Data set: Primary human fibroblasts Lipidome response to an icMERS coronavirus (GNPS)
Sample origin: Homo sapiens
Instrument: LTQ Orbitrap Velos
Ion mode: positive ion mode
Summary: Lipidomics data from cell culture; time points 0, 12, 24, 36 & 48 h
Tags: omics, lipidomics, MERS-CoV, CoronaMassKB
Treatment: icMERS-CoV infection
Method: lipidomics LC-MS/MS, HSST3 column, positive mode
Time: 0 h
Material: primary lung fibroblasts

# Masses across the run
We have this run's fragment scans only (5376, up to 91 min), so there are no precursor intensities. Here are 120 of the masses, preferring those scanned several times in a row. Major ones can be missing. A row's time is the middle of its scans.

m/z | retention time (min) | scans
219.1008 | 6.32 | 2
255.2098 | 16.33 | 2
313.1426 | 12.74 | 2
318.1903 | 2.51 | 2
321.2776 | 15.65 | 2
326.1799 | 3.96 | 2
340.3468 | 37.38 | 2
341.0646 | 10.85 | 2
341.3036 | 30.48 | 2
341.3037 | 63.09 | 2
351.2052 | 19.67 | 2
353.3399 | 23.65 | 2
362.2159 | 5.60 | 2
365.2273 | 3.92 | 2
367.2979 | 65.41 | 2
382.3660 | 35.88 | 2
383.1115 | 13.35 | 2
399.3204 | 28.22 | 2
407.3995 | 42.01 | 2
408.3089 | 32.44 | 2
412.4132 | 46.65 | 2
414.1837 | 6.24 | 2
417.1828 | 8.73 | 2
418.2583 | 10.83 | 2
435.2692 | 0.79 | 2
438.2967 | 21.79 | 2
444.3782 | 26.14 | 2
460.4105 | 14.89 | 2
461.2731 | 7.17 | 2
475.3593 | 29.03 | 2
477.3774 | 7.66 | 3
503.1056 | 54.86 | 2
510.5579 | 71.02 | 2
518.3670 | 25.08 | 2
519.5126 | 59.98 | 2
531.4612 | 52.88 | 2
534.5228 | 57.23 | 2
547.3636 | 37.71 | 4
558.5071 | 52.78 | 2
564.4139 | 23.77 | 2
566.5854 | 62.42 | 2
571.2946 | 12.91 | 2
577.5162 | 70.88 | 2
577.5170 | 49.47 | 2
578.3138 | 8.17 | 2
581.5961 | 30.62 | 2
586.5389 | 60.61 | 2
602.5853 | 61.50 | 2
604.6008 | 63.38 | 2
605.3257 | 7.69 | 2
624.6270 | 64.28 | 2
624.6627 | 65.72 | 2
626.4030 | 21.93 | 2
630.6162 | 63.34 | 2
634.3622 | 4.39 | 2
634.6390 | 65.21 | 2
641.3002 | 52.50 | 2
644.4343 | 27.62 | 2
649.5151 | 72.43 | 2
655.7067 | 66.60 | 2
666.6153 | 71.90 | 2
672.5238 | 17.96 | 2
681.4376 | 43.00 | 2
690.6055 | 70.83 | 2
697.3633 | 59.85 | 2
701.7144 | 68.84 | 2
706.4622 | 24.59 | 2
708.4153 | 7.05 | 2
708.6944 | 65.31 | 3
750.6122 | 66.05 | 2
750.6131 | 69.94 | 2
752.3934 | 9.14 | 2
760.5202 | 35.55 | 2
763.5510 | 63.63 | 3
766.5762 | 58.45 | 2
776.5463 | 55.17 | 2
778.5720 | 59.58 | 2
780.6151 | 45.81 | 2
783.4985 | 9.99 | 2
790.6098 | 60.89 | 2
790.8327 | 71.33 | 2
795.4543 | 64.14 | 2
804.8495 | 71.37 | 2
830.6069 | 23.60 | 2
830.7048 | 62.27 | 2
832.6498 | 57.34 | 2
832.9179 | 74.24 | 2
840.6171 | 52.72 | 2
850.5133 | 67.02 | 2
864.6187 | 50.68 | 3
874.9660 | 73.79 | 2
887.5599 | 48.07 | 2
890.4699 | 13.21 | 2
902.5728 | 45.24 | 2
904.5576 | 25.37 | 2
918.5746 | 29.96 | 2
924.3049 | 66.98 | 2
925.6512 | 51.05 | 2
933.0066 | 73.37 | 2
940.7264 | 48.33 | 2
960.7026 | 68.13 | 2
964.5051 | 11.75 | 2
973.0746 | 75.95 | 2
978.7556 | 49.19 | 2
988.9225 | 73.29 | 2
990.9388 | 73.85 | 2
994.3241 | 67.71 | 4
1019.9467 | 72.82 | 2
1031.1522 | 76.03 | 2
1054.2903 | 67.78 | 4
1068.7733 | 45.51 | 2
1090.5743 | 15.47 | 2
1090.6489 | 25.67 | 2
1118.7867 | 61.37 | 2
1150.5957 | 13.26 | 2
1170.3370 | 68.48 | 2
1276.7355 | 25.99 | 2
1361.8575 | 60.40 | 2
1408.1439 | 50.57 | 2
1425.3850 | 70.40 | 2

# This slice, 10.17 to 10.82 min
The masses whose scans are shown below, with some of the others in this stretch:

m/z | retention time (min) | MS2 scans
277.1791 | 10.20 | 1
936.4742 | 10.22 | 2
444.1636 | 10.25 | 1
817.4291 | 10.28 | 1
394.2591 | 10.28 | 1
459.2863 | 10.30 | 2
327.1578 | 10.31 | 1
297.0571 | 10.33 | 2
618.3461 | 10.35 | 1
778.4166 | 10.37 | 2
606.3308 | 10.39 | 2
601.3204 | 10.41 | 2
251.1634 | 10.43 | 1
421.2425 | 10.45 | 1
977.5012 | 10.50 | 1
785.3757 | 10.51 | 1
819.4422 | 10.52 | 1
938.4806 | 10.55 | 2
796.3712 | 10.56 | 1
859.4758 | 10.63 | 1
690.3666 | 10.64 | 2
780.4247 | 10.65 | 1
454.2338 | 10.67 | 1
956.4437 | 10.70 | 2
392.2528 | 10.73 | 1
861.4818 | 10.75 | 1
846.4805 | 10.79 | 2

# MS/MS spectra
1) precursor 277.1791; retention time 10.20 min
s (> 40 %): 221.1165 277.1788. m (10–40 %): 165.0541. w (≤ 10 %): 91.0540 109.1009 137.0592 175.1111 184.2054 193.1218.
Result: The ion is C17H25O3+. Estimated probability 1.00.
Fragment ions:
  277.1788 C17H25O3+ (precursor)
  221.1165 C13H17O3+ (loss of C4H8)
  193.1218 C12H17O2+ (loss of C5H8O)
  165.0541 C9H9O3+ (loss of C8H16)
  137.0592 C8H9O2+ (loss of C9H16O)

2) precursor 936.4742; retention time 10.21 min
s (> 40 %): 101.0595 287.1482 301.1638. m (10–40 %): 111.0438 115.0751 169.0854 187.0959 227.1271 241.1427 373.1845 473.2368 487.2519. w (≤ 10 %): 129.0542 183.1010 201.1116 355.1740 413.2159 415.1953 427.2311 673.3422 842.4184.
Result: Likely formula C44H70O20 ([M+NH4]+, ion C44H74NO20+). Estimated probability 0.81. Likely class: Carboxylic acids and derivatives.
Fragment ions:
  487.2519 C24H39O10+
  473.2368 C23H37O10+
  427.2311 C22H35O8+
  373.1845 C18H29O8+
  301.1638 C15H25O6+
  287.1482 C14H23O6+
  241.1427 C13H21O4+
  227.1271 C12H19O4+
  187.0959 C9H15O4+
  183.1010 C10H15O3+
  169.0854 C9H13O3+
  129.0542 C6H9O3+
  115.0751 C6H11O2+
  111.0438 C6H7O2+
  101.0595 C5H9O2+

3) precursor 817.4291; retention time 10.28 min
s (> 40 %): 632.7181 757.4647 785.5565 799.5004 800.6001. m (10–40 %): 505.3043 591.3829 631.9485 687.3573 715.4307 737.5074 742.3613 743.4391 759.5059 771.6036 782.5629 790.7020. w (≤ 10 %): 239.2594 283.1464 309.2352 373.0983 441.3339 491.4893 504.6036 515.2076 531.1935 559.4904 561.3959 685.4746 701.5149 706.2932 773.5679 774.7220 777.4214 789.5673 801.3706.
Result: Tentative composition C39H65N2O16+. This ion alone may not settle the call. Some main peaks are unassigned, so the spectrum may be mixed.

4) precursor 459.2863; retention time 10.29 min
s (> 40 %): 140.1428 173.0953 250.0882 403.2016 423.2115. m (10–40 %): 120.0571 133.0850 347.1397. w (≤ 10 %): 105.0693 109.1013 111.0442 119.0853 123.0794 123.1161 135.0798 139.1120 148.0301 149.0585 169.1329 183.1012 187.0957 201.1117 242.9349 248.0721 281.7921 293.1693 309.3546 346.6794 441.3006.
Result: By mass alone: 169.1329 C9H17N2O+, 140.1428 C9H18N+, 139.1120 C9H15O+, 119.0853 C9H11+, 111.0442 C6H7O2+, 109.1013 C8H13+, 105.0693 C8H9+.

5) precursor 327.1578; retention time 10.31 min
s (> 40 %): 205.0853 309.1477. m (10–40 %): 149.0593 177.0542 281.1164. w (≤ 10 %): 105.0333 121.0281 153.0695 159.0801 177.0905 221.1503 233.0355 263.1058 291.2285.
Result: The ion is C20H23O4+. Estimated probability 1.00.
Fragment ions:
  309.1477 C20H21O3+ (loss of H2O)
  281.1164 C18H17O3+ (loss of C2H6O)
  205.0853 C12H13O3+ (loss of C8H10O)
  177.0905 C11H13O2+ (loss of C9H10O2)
  177.0542 C10H9O3+ (loss of C10H14O)
  149.0593 C9H9O2+ (loss of C11H14O2)

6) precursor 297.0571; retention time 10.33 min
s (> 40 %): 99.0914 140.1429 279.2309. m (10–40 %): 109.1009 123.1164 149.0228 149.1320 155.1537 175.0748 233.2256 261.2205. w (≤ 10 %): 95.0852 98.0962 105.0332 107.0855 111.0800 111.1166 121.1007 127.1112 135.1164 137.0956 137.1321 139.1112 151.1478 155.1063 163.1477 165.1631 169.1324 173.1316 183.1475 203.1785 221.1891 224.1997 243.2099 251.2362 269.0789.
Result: By mass alone: 95.0852 C7H11+.

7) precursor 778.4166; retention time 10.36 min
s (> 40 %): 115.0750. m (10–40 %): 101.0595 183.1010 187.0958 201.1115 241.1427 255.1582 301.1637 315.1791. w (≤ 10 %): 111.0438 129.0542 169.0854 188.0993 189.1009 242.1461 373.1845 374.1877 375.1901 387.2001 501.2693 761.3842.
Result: Tentative composition C37H64NO16+. Estimated probability 0.51.
Fragment ions:
  501.2693 C25H41O10+
  387.2001 C19H31O8+
  315.1791 C16H27O6+
  301.1637 C15H25O6+
  255.1582 C14H23O4+
  241.1427 C13H21O4+
  201.1115 C10H17O4+
  187.0958 C9H15O4+
  183.1010 C10H15O3+
  169.0854 C9H13O3+
  129.0542 C6H9O3+
  115.0750 C6H11O2+
  111.0438 C6H7O2+
  101.0595 C5H9O2+

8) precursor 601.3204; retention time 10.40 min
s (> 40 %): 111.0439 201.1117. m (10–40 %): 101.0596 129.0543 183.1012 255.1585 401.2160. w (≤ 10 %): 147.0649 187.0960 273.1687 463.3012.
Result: Likely (AA-BD)3 cyclic, O=C1CCCCC(=O)OCCCCOC(=O)CCCCC(=O)OCCCCOC(=O)CCCCC(=O)OCCCCO1 or a close isomer (C30H48O12, [M+H]+). Estimated probability 0.77.
Fragment ions:
  401.2160 C20H33O8+
  255.1585 C14H23O4+
  201.1117 C10H17O4+
  183.1012 C10H15O3+
  147.0649 C6H11O4+
  129.0543 C6H9O3+
  111.0439 C6H7O2+
  101.0596 C5H9O2+
Structure candidates for C30H48O12 [M+H]+, most likely first:
  (AA-BD)3 cyclic, O=C1CCCCC(=O)OCCCCOC(=O)CCCCC(=O)OCCCCOC(=O)CCCCC(=O)OCCCCO1 40%
  none of these 60%

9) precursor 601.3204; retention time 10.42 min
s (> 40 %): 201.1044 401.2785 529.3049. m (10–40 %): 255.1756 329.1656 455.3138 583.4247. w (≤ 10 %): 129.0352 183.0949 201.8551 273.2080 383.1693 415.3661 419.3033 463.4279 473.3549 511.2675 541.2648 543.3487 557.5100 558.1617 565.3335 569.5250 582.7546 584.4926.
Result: The ion is C30H49O12+. This scan alone may not settle the call.

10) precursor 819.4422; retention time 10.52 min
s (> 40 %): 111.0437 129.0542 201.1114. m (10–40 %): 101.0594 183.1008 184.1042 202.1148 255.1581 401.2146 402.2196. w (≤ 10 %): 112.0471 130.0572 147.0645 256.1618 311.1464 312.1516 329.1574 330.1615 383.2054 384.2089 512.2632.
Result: By mass alone: 129.0542 C6H9O3+, 111.0437 C6H7O2+, 101.0594 C5H9O2+.

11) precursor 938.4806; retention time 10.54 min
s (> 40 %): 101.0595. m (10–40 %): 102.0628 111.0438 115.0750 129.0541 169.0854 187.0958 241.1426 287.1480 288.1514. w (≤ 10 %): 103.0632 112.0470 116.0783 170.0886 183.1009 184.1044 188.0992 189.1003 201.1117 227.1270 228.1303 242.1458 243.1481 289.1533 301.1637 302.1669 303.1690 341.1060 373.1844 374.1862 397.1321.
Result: By mass alone: 129.0541 C6H9O3+, 115.0750 C6H11O2+, 111.0438 C6H7O2+, 101.0595 C5H9O2+.

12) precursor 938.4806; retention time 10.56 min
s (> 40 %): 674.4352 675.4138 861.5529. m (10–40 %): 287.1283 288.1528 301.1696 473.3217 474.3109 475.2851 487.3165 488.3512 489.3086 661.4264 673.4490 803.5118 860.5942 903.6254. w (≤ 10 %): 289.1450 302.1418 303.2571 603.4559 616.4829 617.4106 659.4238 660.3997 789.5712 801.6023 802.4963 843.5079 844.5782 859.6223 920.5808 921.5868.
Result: Tentative composition C44H74NO20+. What was isolated is the M+2 isotope of that ion. Estimated probability 0.52.

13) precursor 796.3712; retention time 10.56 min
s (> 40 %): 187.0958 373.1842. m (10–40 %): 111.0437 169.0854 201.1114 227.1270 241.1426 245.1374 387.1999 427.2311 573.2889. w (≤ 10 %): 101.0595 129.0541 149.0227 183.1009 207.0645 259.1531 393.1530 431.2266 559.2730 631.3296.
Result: Tentative composition C39H58NO16+. Estimated probability 0.55.
Fragment ions:
  631.3296 C31H51O13+ (loss of C8H7NO3)
  573.2889 C28H45O12+
  559.2730 C27H43O12+
  427.2311 C22H35O8+
  387.1999 C19H31O8+
  373.1842 C18H29O8+
  259.1531 C13H23O5+
  245.1374 C12H21O5+
  241.1426 C13H21O4+
  227.1270 C12H19O4+
  207.0645 C11H11O4+
  201.1114 C10H17O4+
  187.0958 C9H15O4+
  183.1009 C10H15O3+
  169.0854 C9H13O3+
  149.0227 C8H5O3+
  129.0541 C6H9O3+
  111.0437 C6H7O2+

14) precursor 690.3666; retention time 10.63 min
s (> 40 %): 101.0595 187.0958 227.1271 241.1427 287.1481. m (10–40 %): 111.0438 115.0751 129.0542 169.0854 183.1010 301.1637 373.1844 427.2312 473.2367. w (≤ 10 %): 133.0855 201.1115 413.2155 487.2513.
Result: Tentative formulas, best first: C33H56NO14+, score 0.66. Top candidate: [M+NH4]+ of C33H52O14. If C33H56NO14+: fragment formulas: 473.2367 C23H37O10+, 427.2312 C22H35O8+, 413.2155 C21H33O8+, 373.1844 C18H29O8+, 301.1637 C15H25O6+, 287.1481 C14H23O6+, 241.1427 C13H21O4+, 227.1271 C12H19O4+, 187.0958 C9H15O4+, 183.1010 C10H15O3+, 169.0854 C9H13O3+, 129.0542 C6H9O3+, 115.0751 C6H11O2+, 111.0438 C6H7O2+, 101.0595 C5H9O2+.

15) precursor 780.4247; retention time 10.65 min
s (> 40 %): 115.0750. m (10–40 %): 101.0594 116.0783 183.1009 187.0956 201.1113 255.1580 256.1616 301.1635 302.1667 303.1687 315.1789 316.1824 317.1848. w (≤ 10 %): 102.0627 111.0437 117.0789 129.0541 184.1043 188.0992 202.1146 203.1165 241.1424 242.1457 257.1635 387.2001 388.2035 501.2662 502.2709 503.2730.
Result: By mass alone: 129.0541 C6H9O3+, 115.0750 C6H11O2+, 111.0437 C6H7O2+, 101.0594 C5H9O2+.

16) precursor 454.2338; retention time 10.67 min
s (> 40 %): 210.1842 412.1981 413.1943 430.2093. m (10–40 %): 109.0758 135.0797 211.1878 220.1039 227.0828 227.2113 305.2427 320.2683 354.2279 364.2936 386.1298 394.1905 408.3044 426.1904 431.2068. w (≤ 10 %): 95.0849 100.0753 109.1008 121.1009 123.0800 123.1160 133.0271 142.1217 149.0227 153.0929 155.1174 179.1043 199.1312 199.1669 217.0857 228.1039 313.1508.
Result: By mass alone: 155.1174 C8H15N2O+, 123.1160 C9H15+, 123.0800 C8H11O+, 121.1009 C9H13+, 109.1008 C8H13+, 109.0758 C6H9N2+, 100.0753 C5H10NO+, 95.0849 C7H11+.

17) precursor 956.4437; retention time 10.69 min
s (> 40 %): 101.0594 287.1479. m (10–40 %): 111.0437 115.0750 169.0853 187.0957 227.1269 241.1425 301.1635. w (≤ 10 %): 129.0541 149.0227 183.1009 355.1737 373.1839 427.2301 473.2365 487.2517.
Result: By mass alone: 129.0541 C6H9O3+, 115.0750 C6H11O2+, 111.0437 C6H7O2+, 101.0594 C5H9O2+.

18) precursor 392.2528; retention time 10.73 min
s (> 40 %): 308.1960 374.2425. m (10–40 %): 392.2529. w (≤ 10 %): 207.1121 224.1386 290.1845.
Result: Likely formula C21H33N3O4 ([M+H]+, ion C21H34N3O4+). Estimated probability 0.99.
Fragment ions:
  392.2529 C21H34N3O4+ (precursor)
  374.2425 C21H32N3O3+ (loss of H2O)
  308.1960 C16H26N3O3+ (loss of C5H8O)
  207.1121 C11H15N2O2+ (loss of C10H19NO2)
Structure candidates for C21H33N3O4 [M+H]+, most likely first:
  CC(C)(C)C(=O)Nc1cc(NC(=O)C(C)(C)C)c(O)c(NC(=O)C(C)(C)C)c1 (in silico) 4%
  CC(C)CC(=O)Nc1cc(NC(=O)CC(C)C)c(O)c(NC(=O)CC(C)C)c1 (in silico) 4%
  CCCCC(=O)Nc1cc(NC(=O)CCCC)c(O)c(NC(=O)CCCC)c1 (in silico) 3%
  none of these 89%

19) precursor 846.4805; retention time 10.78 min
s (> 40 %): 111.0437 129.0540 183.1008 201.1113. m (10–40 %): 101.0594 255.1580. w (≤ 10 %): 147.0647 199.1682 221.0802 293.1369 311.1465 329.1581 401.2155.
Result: Tentative composition C42H72NO16+. Estimated probability 0.75.
Fragment ions:
  401.2155 C20H33O8+
  255.1580 C14H23O4+
  201.1113 C10H17O4+
  199.1682 C12H23O2+
  183.1008 C10H15O3+
  147.0647 C6H11O4+
  129.0540 C6H9O3+
  111.0437 C6H7O2+
  101.0594 C5H9O2+

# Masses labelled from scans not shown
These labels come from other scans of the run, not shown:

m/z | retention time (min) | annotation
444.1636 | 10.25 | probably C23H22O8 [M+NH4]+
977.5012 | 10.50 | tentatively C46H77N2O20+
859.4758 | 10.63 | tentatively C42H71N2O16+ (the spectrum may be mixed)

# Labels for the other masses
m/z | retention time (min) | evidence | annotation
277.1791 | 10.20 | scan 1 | C17H25O3+
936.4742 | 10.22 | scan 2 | probably C44H70O20 [M+NH4]+
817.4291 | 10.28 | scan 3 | tentatively C39H65N2O16+ (the spectrum may be mixed)
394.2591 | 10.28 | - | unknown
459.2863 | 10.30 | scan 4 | unknown
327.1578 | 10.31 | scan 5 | C20H23O4+
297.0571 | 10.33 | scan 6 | unknown
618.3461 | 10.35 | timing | probably [M+NH4]+ of the molecule that gives 601.3204 (likely (AA-BD)3 cyclic or an isomer), usually a lab contaminant
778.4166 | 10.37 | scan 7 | tentatively C37H64NO16+
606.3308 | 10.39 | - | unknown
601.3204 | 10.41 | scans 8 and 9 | likely (AA-BD)3 cyclic or an isomer, C30H48O12 [M+H]+, usually a lab contaminant
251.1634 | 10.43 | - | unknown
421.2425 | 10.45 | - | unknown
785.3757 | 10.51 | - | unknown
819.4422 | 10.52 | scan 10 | unknown
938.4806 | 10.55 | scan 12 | perhaps an isotope peak of C44H74NO20+
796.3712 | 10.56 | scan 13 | tentatively C39H58NO16+
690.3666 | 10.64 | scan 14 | unknown
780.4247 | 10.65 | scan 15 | unknown
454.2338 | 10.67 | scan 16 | unknown
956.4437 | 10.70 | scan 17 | unknown
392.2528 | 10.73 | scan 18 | probably C21H33N3O4 [M+H]+
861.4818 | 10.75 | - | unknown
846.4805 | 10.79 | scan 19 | tentatively C42H72NO16+

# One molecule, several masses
- At 10.41 min, 2 masses probably come from one molecule, likely (AA-BD)3 cyclic or an isomer (C30H48O12), usually a lab contaminant: 601.3204 [M+H]+ and 618.3461 [M+NH4]+.